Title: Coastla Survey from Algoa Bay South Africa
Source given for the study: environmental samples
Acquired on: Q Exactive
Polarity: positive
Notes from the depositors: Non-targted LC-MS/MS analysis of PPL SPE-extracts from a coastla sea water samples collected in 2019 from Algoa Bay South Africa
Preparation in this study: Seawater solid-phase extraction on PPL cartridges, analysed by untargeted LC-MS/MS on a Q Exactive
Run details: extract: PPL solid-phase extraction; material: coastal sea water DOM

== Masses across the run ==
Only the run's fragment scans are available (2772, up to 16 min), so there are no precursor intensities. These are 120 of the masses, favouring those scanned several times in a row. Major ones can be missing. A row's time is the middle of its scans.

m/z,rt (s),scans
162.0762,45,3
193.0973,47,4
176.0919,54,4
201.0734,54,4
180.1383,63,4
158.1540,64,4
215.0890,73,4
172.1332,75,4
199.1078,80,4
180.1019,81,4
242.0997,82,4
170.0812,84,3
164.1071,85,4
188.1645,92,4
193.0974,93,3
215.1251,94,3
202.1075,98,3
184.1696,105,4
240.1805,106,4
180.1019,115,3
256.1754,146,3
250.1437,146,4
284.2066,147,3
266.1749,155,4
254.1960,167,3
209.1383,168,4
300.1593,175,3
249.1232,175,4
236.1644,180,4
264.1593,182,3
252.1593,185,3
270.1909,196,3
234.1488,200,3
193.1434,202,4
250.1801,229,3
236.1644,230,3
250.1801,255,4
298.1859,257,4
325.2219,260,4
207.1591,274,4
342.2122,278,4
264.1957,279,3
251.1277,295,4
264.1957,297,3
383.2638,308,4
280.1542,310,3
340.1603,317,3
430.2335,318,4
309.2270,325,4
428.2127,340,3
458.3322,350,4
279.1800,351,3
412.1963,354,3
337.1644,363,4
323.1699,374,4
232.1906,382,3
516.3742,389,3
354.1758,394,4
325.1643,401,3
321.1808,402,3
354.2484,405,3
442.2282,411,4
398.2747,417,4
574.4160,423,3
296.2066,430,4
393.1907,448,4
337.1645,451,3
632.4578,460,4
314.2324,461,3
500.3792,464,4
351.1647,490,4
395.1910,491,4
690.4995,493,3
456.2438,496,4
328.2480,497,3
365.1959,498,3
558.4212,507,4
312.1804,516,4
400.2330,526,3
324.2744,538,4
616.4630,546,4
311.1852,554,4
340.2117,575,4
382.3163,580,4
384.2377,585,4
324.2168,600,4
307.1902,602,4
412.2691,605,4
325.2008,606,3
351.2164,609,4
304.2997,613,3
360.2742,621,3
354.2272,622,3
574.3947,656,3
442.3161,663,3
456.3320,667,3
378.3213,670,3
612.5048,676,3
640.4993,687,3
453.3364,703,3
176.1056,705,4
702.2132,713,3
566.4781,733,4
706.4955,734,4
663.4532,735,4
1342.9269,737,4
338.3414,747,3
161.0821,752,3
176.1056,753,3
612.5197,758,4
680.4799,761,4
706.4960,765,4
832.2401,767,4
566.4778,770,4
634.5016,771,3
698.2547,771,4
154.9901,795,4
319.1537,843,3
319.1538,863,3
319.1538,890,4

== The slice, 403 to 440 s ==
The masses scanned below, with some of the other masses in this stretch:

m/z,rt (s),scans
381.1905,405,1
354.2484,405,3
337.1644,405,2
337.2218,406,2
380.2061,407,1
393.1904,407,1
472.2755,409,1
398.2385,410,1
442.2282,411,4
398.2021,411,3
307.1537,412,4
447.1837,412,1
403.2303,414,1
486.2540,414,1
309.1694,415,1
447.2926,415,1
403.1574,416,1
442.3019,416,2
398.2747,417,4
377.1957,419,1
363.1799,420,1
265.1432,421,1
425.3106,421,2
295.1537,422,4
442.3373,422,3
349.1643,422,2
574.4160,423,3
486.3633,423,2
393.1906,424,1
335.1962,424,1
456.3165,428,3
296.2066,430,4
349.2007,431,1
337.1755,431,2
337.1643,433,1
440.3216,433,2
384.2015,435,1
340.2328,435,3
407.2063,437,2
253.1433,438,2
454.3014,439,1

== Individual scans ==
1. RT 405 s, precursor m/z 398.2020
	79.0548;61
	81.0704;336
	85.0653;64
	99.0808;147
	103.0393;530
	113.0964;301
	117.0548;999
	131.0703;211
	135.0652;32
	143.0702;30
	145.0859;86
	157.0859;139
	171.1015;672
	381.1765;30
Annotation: Composition C16H32NO10+; not identified further. Another ion of the same compound would help confirm this. (p = 0.91).
Peaks:
  171.1015 C9H15O3+
  157.0859 C8H13O3+
  131.0703 C6H11O3+
  117.0548 C5H9O3+
  113.0964 C7H13O+
  103.0393 C4H7O3+
  99.0808 C6H11O+
  85.0653 C5H9O+
  81.0704 C6H9+
  79.0548 C6H7+

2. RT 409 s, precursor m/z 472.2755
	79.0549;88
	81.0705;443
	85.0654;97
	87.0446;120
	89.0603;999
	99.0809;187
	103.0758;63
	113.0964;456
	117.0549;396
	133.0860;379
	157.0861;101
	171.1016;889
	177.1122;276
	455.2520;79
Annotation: Best ion formula, uncertain: C20H42NO11+. (p = 0.52).
Peaks:
  177.1122 C8H17O4+
  171.1016 C9H15O3+
  157.0861 C8H13O3+
  117.0549 C5H9O3+
  113.0964 C7H13O+
  103.0758 C5H11O2+
  99.0809 C6H11O+
  89.0603 C4H9O2+
  87.0446 C4H7O2+
  85.0654 C5H9O+
  81.0705 C6H9+
  79.0549 C6H7+

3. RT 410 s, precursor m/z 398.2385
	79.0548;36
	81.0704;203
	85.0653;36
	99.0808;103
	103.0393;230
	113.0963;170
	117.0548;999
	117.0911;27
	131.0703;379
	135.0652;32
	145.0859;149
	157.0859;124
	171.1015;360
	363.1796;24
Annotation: Likely formula C17H32O9 ([M+NH4]+, ion C17H36NO9+). (p = 0.74).
Peaks:
  171.1015 C9H15O3+
  157.0859 C8H13O3+
  131.0703 C6H11O3+
  117.0548 C5H9O3+
  113.0963 C7H13O+
  103.0393 C4H7O3+
  99.0808 C6H11O+
  81.0704 C6H9+

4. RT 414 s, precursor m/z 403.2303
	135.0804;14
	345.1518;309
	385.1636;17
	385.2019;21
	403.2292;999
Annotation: Likely formula C18H36O8 ([M+Na]+, ion C18H36NaO8+). A better scan would help confirm this. (p = 0.89).
Structure candidates for C18H36O8 [M+Na]+, most likely first:
  CCC(C)COCCOCCOCCOCCOCCOCCC(=O)O (17%)
  CC(O)COC(C)COC(C)COC(C)COC(C)COCCC(=O)O (15%)
  CCCCCOCCOCCOCCOCCOCCOCCC(=O)O (4%)
  something else (64%)
Peaks:
  403.2292 C18H36NaO8+ precursor
  345.1518 C14H26NaO8+ (loss of C4H10)

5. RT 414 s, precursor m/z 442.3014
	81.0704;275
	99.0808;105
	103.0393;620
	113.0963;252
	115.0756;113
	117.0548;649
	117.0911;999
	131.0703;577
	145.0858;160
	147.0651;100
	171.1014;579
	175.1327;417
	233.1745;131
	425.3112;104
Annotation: Likely formula C20H40O9 ([M+NH4]+, ion C20H44NO9+). A better scan would help confirm this. (p = 0.88).
Peaks:
  233.1745 C12H25O4+
  175.1327 C9H19O3+
  171.1014 C9H15O3+
  147.0651 C6H11O4+
  131.0703 C6H11O3+
  117.0911 C6H13O2+
  117.0548 C5H9O3+
  115.0756 C6H11O2+
  113.0963 C7H13O+
  103.0393 C4H7O3+
  99.0808 C6H11O+
  81.0704 C6H9+

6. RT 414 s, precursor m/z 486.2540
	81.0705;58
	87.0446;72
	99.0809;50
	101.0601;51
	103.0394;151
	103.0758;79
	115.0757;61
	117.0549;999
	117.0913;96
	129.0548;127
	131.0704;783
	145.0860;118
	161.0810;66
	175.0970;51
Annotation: Likely formula C20H36O12 ([M+NH4]+, ion C20H40NO12+). (p = 0.88).
Peaks:
  175.0970 C8H15O4+
  161.0810 C7H13O4+
  131.0704 C6H11O3+
  129.0548 C6H9O3+
  117.0913 C6H13O2+
  117.0549 C5H9O3+
  115.0757 C6H11O2+
  103.0758 C5H11O2+
  103.0394 C4H7O3+
  101.0601 C5H9O2+
  99.0809 C6H11O+
  87.0446 C4H7O2+
  81.0705 C6H9+

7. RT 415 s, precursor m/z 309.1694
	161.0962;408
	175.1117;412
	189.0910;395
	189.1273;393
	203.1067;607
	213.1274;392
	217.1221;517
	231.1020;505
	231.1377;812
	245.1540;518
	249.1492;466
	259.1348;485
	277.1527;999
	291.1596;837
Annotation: Mass differences fit H2O to 291.1596, C2H4O2 to 249.1492, CH2O2 + H2O to 245.1540. No confident formula. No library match.

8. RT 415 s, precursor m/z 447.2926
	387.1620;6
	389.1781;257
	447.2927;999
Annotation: Composition C21H44NaO8+; not identified further. Another ion of the same compound would help confirm this.

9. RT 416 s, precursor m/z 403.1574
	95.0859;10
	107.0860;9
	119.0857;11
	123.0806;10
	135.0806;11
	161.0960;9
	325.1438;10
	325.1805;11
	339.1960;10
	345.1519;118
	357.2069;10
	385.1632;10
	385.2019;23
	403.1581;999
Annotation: Best ion formula, uncertain: C16H28NaO10+. Another ion of the same compound would help confirm this. (p = 0.71).
Peaks:
  403.1581 C16H28NaO10+ precursor
  345.1519 C14H26NaO8+ (loss of C2H2O2)
  161.0960 C11H13O+
  123.0806 C8H11O+
  119.0857 C9H11+
  107.0860 C8H11+
  95.0859 C7H11+

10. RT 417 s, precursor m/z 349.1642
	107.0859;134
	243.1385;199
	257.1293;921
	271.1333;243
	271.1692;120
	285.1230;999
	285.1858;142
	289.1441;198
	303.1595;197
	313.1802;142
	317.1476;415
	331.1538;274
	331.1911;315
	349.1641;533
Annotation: Likely formula C19H24O6 ([M+H]+, ion C19H25O6+). (p = 0.80).
Peaks:
  349.1641 C19H25O6+ precursor
  331.1538 C19H23O5+ (loss of H2O)
  303.1595 C18H23O4+ (loss of CH2O2)
  289.1441 C17H21O4+ (loss of C2H4O2)
  271.1692 C18H23O2+ (loss of CH2O4)
  271.1333 C17H19O3+ (loss of C2H6O3)
  243.1385 C16H19O2+
  107.0859 C8H11+

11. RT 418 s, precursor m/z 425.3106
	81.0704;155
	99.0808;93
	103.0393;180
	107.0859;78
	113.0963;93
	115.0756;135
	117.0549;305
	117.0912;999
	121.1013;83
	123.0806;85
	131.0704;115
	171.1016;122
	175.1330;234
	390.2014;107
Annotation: [M+H]+ of C21H44O8; probably PPG (7), CC(O)COC(C)COC(C)COC(C)COC(C)COC(C)COC(C)CO or a near isomer. (p = 0.78). Likely class: Organooxygen compounds.
Structure candidates for C21H44O8 [M+H]+, most likely first:
  PPG (7), CC(O)COC(C)COC(C)COC(C)COC(C)COC(C)COC(C)CO (28%)
  CC(O)COCC(C)OCC(C)OCC(C)OCC(C)OCC(C)OCC(C)O (5%)
  OCCCOCCCOCCCOCCCOCCCOCCCOCCCO (4%)
  something else (63%)
Peaks:
  175.1330 C9H19O3+
  171.1016 C9H15O3+
  131.0704 C6H11O3+
  123.0806 C8H11O+
  117.0912 C6H13O2+
  117.0549 C5H9O3+
  115.0756 C6H11O2+
  113.0963 C7H13O+
  107.0859 C8H11+
  103.0393 C4H7O3+
  99.0808 C6H11O+
  81.0704 C6H9+

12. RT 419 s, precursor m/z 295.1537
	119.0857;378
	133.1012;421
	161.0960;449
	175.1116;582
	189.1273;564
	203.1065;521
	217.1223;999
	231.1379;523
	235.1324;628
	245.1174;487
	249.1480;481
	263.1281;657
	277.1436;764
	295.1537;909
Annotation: Likely formula C16H22O5 ([M+H]+, ion C16H23O5+). (p = 0.89).
Peaks:
  295.1537 C16H23O5+ precursor
  277.1436 C16H21O4+ (loss of H2O)
  263.1281 C15H19O4+ (loss of CH4O)
  249.1480 C15H21O3+ (loss of CH2O2)
  245.1174 C15H17O3+
  235.1324 C14H19O3+ (loss of C2H4O2)
  231.1379 C15H19O2+ (loss of CH2O2 + H2O)
  217.1223 C14H17O2+ (loss of C2H6O3)
  203.1065 C13H15O2+ (loss of C3H8O3)
  189.1273 C13H17O+
  175.1116 C12H15O+
  161.0960 C11H13O+
  119.0857 C9H11+

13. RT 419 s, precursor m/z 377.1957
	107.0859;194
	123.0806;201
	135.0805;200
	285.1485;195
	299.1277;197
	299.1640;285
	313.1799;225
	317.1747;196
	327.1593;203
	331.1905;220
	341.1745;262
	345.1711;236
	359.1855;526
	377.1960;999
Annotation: Likely formula C21H28O6 ([M+H]+, ion C21H29O6+). (p = 0.83). Likely class: Prenol lipids.
Structure candidates for C21H28O6 [M+H]+, most likely first:
  picrasin B, COC1=C(C)C2CC(=O)OC3CC4C(C)CC(O)C(=O)C4(C)C(C1=O)C32C (38%)
  COC1=CC(C)C2CC3OC(=O)CC4C(C)C(=O)C(O)C(C2(C)C1=O)C34C (10%)
  COC1=CC(C)C2CC3OC(=O)CC4(O)C5(C)OC5CC(C2(C)C1=O)C34C (6%)
  COC1=CC(C)C2CC3OC(=O)C4C(C)C(OC)C(=O)C(C2(C)C1=O)C34C (4%)
  something else (42%)
Peaks:
  377.1960 C21H29O6+ precursor
  359.1855 C21H27O5+ (loss of H2O)
  341.1745 C21H25O4+ (loss of 2 H2O)
  331.1905 C20H27O4+ (loss of CH2O2)
  327.1593 C20H23O4+
  317.1747 C19H25O4+ (loss of C2H4O2)
  313.1799 C20H25O3+ (loss of CH2O2 + H2O)
  299.1640 C19H23O3+ (loss of C2H6O3)
  299.1277 C18H19O4+
  285.1485 C18H21O3+ (loss of C3H8O3)
  123.0806 C8H11O+
  107.0859 C8H11+

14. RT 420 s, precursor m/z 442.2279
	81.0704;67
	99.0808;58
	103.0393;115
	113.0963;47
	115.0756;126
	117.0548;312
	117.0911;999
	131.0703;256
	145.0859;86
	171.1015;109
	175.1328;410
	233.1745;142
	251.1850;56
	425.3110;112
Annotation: Formula candidates: C18H36NO11+, score 0.84. The first would be C18H32O11 as [M+NH4]+. If C18H36NO11+: fragment formulas: 251.1850 C12H27O5+, 233.1745 C12H25O4+, 175.1328 C9H19O3+, 171.1015 C9H15O3+, 131.0703 C6H11O3+, 117.0911 C6H13O2+, 117.0548 C5H9O3+, 115.0756 C6H11O2+, 113.0963 C7H13O+, 103.0393 C4H7O3+, 99.0808 C6H11O+, 81.0704 C6H9+. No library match.

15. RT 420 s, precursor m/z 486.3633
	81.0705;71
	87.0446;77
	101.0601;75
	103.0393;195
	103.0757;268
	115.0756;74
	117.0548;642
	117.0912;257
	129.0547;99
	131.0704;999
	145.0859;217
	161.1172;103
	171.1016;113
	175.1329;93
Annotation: Likely formula C23H48O9 ([M+NH4]+, ion C23H52NO9+). (p = 0.89).
Peaks:
  175.1329 C9H19O3+
  171.1016 C9H15O3+
  161.1172 C8H17O3+
  131.0704 C6H11O3+
  129.0547 C6H9O3+
  117.0912 C6H13O2+
  117.0548 C5H9O3+
  115.0756 C6H11O2+
  103.0757 C5H11O2+
  103.0393 C4H7O3+
  101.0601 C5H9O2+
  87.0446 C4H7O2+
  81.0705 C6H9+

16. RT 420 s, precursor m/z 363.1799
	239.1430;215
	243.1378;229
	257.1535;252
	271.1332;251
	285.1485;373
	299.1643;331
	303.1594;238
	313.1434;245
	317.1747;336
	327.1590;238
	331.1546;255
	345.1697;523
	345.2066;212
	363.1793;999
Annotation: Likely formula C20H26O6 ([M+H]+, ion C20H27O6+). (p = 0.73).
Peaks:
  363.1793 C20H27O6+ precursor
  345.1697 C20H25O5+ (loss of H2O)
  331.1546 C19H23O5+ (loss of CH4O)
  327.1590 C20H23O4+ (loss of 2 H2O)
  317.1747 C19H25O4+ (loss of CH2O2)
  313.1434 C19H21O4+
  303.1594 C18H23O4+ (loss of C2H4O2)
  299.1643 C19H23O3+ (loss of CH2O2 + H2O)
  285.1485 C18H21O3+ (loss of C2H6O3)
  271.1332 C17H19O3+ (loss of C3H8O3)
  257.1535 C17H21O2+
  243.1378 C16H19O2+
  239.1430 C17H19O+

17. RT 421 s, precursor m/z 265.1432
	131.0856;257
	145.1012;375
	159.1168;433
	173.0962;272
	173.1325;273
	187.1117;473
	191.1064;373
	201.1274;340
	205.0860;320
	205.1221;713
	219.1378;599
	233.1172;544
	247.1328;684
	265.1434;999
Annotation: Composition C15H21O4+; not identified further. (p = 1.00).
Peaks:
  265.1434 C15H21O4+ precursor
  247.1328 C15H19O3+ (loss of H2O)
  233.1172 C14H17O3+ (loss of CH4O)
  219.1378 C14H19O2+ (loss of CH2O2)
  205.1221 C13H17O2+ (loss of C2H4O2)
  205.0860 C12H13O3+ (loss of C3H8O)
  201.1274 C14H17O+ (loss of CH2O2 + H2O)
  191.1064 C12H15O2+ (loss of C3H6O2)
  187.1117 C13H15O+ (loss of C2H6O3)
  173.1325 C13H17+ (loss of C2H4O4)
  173.0962 C12H13O+ (loss of C3H8O3)
  159.1168 C12H15+
  131.0856 C10H11+

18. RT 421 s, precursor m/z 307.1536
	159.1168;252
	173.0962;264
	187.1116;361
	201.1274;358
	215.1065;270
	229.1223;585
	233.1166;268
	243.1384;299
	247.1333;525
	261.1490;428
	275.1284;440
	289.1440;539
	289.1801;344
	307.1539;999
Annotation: Composition C17H23O5+; not identified further. (p = 1.00).
Structure candidates for C17H22O5 [M+H]+, most likely first:
  Tenulin, CC1CC2OC(=O)C3(C)C2C(OC3(C)O)C2(C)C(=O)C=CC12 (12%)
  something else (88%)
Peaks:
  307.1539 C17H23O5+ precursor
  289.1440 C17H21O4+ (loss of H2O)
  275.1284 C16H19O4+ (loss of CH4O)
  261.1490 C16H21O3+ (loss of CH2O2)
  247.1333 C15H19O3+ (loss of C2H4O2)
  243.1384 C16H19O2+ (loss of CH2O2 + H2O)
  233.1166 C14H17O3+ (loss of C3H6O2)
  229.1223 C15H17O2+ (loss of C2H6O3)
  215.1065 C14H15O2+ (loss of C3H8O3)
  201.1274 C14H17O+
  187.1116 C13H15O+
  173.0962 C12H13O+
  159.1168 C12H15+

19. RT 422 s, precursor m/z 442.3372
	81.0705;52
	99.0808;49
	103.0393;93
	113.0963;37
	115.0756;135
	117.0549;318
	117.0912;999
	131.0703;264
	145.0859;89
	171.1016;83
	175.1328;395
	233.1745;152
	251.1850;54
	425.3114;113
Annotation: Comes out with scan 11, and together they fit one molecule, C21H44O8, as [M+H]+ there and [M+NH4]+ here. Likely PPG (7), CC(O)COC(C)COC(C)COC(C)COC(C)COC(C)COC(C)CO (C21H44O8, [M+NH4]+). (p = 0.72). Likely class: Organooxygen compounds.
Structure candidates for C21H44O8 [M+NH4]+, most likely first:
  PPG (7), CC(O)COC(C)COC(C)COC(C)COC(C)COC(C)COC(C)CO (72%)
  CC(O)COCC(C)OCC(C)OCC(C)OCC(C)OCC(C)OCC(C)O (4%)
  something else (24%)
Peaks:
  425.3114 C21H45O8+ (loss of NH3)
  251.1850 C12H27O5+
  233.1745 C12H25O4+
  175.1328 C9H19O3+
  171.1016 C9H15O3+
  131.0703 C6H11O3+
  117.0912 C6H13O2+
  117.0549 C5H9O3+
  115.0756 C6H11O2+
  103.0393 C4H7O3+
  99.0808 C6H11O+
  81.0705 C6H9+

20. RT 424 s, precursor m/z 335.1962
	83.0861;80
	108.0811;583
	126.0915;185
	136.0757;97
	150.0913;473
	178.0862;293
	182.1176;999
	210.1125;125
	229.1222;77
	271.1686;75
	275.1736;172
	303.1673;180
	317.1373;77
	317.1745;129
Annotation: Best ion formula, uncertain: C18H27N2O4+. (p = 0.77).
Peaks:
  229.1222 C15H17O2+
  210.1125 C11H16NO3+
  182.1176 C10H16NO2+
  178.0862 C10H12NO2+
  150.0913 C9H12NO+
  136.0757 C8H10NO+
  126.0915 C7H12NO+
  108.0811 C7H10N+
  83.0861 C6H11+

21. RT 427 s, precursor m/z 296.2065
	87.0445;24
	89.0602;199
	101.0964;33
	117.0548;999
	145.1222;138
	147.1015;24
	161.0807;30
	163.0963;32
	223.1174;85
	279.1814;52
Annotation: [M+NH4]+ of C13H26O6; best candidate, uncertain: methyl 2-[2-[2-(2-butoxyethoxy)ethoxy]ethoxy]acetate, CCCCOCCOCCOCCOCC(=O)OC. (p = 0.66).
Structure candidates for C13H26O6 [M+NH4]+, most likely first:
  methyl 2-[2-[2-(2-butoxyethoxy)ethoxy]ethoxy]acetate, CCCCOCCOCCOCCOCC(=O)OC (66%)
  something else (34%)
Peaks:
  279.1814 C13H27O6+ (loss of NH3)
  223.1174 C9H19O6+ (loss of C4H11N)
  145.1222 C8H17O2+
  117.0548 C5H9O3+
  89.0602 C4H9O2+

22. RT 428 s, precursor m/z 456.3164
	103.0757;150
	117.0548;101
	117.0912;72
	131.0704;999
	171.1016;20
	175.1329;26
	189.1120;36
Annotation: Likely formula C21H42O9 ([M+NH4]+, ion C21H46NO9+). (p = 0.90).
Peaks:
  131.0704 C6H11O3+
  117.0912 C6H13O2+
  117.0548 C5H9O3+
  103.0757 C5H11O2+

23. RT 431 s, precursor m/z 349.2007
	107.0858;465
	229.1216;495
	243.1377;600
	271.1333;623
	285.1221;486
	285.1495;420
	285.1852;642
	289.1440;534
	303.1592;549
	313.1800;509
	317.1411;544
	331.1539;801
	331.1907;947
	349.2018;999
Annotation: Likely formula C20H28O5 ([M+H]+, ion C20H29O5+). (p = 0.87).
Peaks:
  349.2018 C20H29O5+ precursor
  331.1907 C20H27O4+ (loss of H2O)
  313.1800 C20H25O3+ (loss of 2 H2O)
  303.1592 C18H23O4+ (loss of C2H6O)
  289.1440 C17H21O4+ (loss of C3H8O)
  285.1852 C19H25O2+ (loss of CH2O2 + H2O)
  285.1495 C18H21O3+
  271.1333 C17H19O3+
  243.1377 C16H19O2+
  229.1216 C15H17O2+
  107.0858 C8H11+

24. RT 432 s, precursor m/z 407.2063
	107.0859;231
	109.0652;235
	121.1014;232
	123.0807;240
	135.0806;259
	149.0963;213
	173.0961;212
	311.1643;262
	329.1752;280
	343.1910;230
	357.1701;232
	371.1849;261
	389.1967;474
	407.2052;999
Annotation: Likely formula C22H30O7 ([M+H]+, ion C22H31O7+). (p = 0.84). Likely class: Prenol lipids.
Peaks:
  407.2052 C22H31O7+ precursor
  389.1967 C22H29O6+ (loss of H2O)
  371.1849 C22H27O5+ (loss of 2 H2O)
  357.1701 C21H25O5+
  343.1910 C21H27O4+ (loss of CH2O2 + H2O)
  329.1752 C20H25O4+ (loss of C2H6O3)
  311.1643 C20H23O3+
  173.0961 C12H13O+
  149.0963 C10H13O+
  123.0807 C8H11O+
  109.0652 C7H9O+
  107.0859 C8H11+

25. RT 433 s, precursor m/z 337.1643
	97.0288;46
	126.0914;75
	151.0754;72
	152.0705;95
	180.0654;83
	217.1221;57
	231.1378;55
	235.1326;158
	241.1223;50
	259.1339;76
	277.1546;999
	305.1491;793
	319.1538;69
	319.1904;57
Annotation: Likely formula C18H24O6 ([M+H]+, ion C18H25O6+). Some main peaks are unassigned, so the spectrum may be mixed.

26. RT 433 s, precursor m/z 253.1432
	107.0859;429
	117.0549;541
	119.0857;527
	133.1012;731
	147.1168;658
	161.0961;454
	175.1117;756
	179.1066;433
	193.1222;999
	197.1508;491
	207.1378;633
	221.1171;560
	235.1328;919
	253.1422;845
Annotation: Likely formula C14H20O4 ([M+H]+, ion C14H21O4+). (p = 0.75).
Peaks:
  253.1422 C14H21O4+ precursor
  235.1328 C14H19O3+ (loss of H2O)
  221.1171 C13H17O3+ (loss of CH4O)
  207.1378 C13H19O2+ (loss of CH2O2)
  193.1222 C12H17O2+ (loss of C2H4O2)
  179.1066 C11H15O2+ (loss of C3H6O2)
  175.1117 C12H15O+ (loss of C2H6O3)
  161.0961 C11H13O+ (loss of C3H8O3)
  147.1168 C11H15+
  119.0857 C9H11+
  117.0549 C5H9O3+
  107.0859 C8H11+

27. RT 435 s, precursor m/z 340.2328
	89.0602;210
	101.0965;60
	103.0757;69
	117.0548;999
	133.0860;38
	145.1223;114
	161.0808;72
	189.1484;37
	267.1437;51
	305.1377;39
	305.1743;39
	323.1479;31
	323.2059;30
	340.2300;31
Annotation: Likely CCCCOCCOCCOCCOCCOCC(=O)OC (C15H30O7, [M+NH4]+). (p = 0.72).
Structure candidates for C15H30O7 [M+NH4]+, most likely first:
  CCCCOCCOCCOCCOCCOCC(=O)OC (72%)
  something else (28%)
Peaks:
  340.2300 C15H34NO7+ precursor
  267.1437 C11H23O7+ from *OCCOCCOCCOCCOCC(=O)OC
  161.0808 C7H13O4+ from *CCOCCOCC(=O)OC
  145.1223 C8H17O2+ from *CCOCCOCCCC
  117.0548 C5H9O3+ from *CCOCC(=O)OC
  103.0757 C5H11O2+
  101.0965 C6H13O+ from *CCOCCCC
  89.0602 C4H9O2+

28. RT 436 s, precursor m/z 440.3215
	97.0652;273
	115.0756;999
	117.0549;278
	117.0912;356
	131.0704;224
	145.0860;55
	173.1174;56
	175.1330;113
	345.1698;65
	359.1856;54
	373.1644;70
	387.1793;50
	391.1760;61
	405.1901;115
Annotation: Likely formula C21H42O8 ([M+NH4]+, ion C21H46NO8+). (p = 0.88).
Peaks:
  175.1330 C9H19O3+
  173.1174 C9H17O3+
  131.0704 C6H11O3+
  117.0912 C6H13O2+
  117.0549 C5H9O3+
  115.0756 C6H11O2+
  97.0652 C6H9O+

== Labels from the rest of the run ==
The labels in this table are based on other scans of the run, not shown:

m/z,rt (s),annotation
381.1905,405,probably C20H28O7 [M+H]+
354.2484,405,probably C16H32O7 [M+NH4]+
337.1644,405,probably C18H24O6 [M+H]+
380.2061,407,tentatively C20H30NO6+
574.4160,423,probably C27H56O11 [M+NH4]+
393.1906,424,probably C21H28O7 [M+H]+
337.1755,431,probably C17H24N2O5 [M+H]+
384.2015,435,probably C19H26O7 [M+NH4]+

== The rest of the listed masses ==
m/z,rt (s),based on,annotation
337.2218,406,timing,probably [M+H]+ of the molecule that gives 354.2484 (C16H32O7)
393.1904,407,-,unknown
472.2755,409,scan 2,tentatively C20H42NO11+
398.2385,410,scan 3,probably C17H32O9 [M+NH4]+
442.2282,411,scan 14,unknown
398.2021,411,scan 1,probably C16H32NO10+
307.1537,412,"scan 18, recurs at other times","C17H23O5+ (perhaps background, or a peak's tail)"
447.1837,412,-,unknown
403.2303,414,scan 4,probably C18H36O8 [M+Na]+
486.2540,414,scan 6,probably C20H36O12 [M+NH4]+
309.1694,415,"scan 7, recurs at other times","unknown (perhaps background, or a peak's tail)"
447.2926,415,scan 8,probably C21H44NaO8+
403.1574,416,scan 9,tentatively C16H28NaO10+
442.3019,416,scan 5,probably C20H40O9 [M+NH4]+
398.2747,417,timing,probably [M+NH4]+ of the molecule that gives 403.2303 (C18H36O8)
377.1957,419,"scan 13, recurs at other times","probably C21H28O6 [M+H]+ (perhaps background, or a peak's tail)"
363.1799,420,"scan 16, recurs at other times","probably C20H26O6 [M+H]+ (perhaps background, or a peak's tail)"
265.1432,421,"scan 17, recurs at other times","C15H21O4+ (perhaps background, or a peak's tail)"
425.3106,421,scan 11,"likely PPG (7) or an isomer, C21H44O8 [M+H]+, usually a lab contaminant"
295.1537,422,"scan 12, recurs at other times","probably C16H22O5 [M+H]+ (perhaps background, or a peak's tail)"
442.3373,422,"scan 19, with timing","probably [M+NH4]+ of the molecule that gives 425.3106 (likely PPG (7) or an isomer), usually a lab contaminant"
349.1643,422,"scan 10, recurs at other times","probably C19H24O6 [M+H]+ (perhaps background, or a peak's tail)"
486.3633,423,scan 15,probably C23H48O9 [M+NH4]+
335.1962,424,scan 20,tentatively C18H27N2O4+
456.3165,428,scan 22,probably C21H42O9 [M+NH4]+
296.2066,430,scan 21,"tentatively methyl 2-[2-[2-(2-butoxyethoxy)ethoxy]ethoxy]acetate, C13H26O6 [M+NH4]+, usually a lab contaminant"
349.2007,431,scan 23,probably C20H28O5 [M+H]+
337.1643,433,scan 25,probably C18H24O6 [M+H]+ (the spectrum may be mixed)
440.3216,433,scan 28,probably C21H42O8 [M+NH4]+
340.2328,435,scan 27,"likely CCCCOCCOCCOCCOCCOCC(=O)OC, C15H30O7 [M+NH4]+, usually a lab contaminant"
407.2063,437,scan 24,probably C22H30O7 [M+H]+
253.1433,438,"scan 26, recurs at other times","probably C14H20O4 [M+H]+ (perhaps background, or a peak's tail)"
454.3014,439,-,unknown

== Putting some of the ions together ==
- At 405 s, 2 masses probably come from one molecule, C16H32O7: 354.2484 [M+NH4]+ and 337.2218 [M+H]+.
- At 414 s, 2 masses probably come from one molecule, C18H36O8: 403.2303 [M+Na]+ and 398.2747 [M+NH4]+.
- At 421 s, 2 masses probably come from one molecule, likely PPG (7) or an isomer (C21H44O8), usually a lab contaminant: 425.3106 [M+H]+ and 442.3373 [M+NH4]+.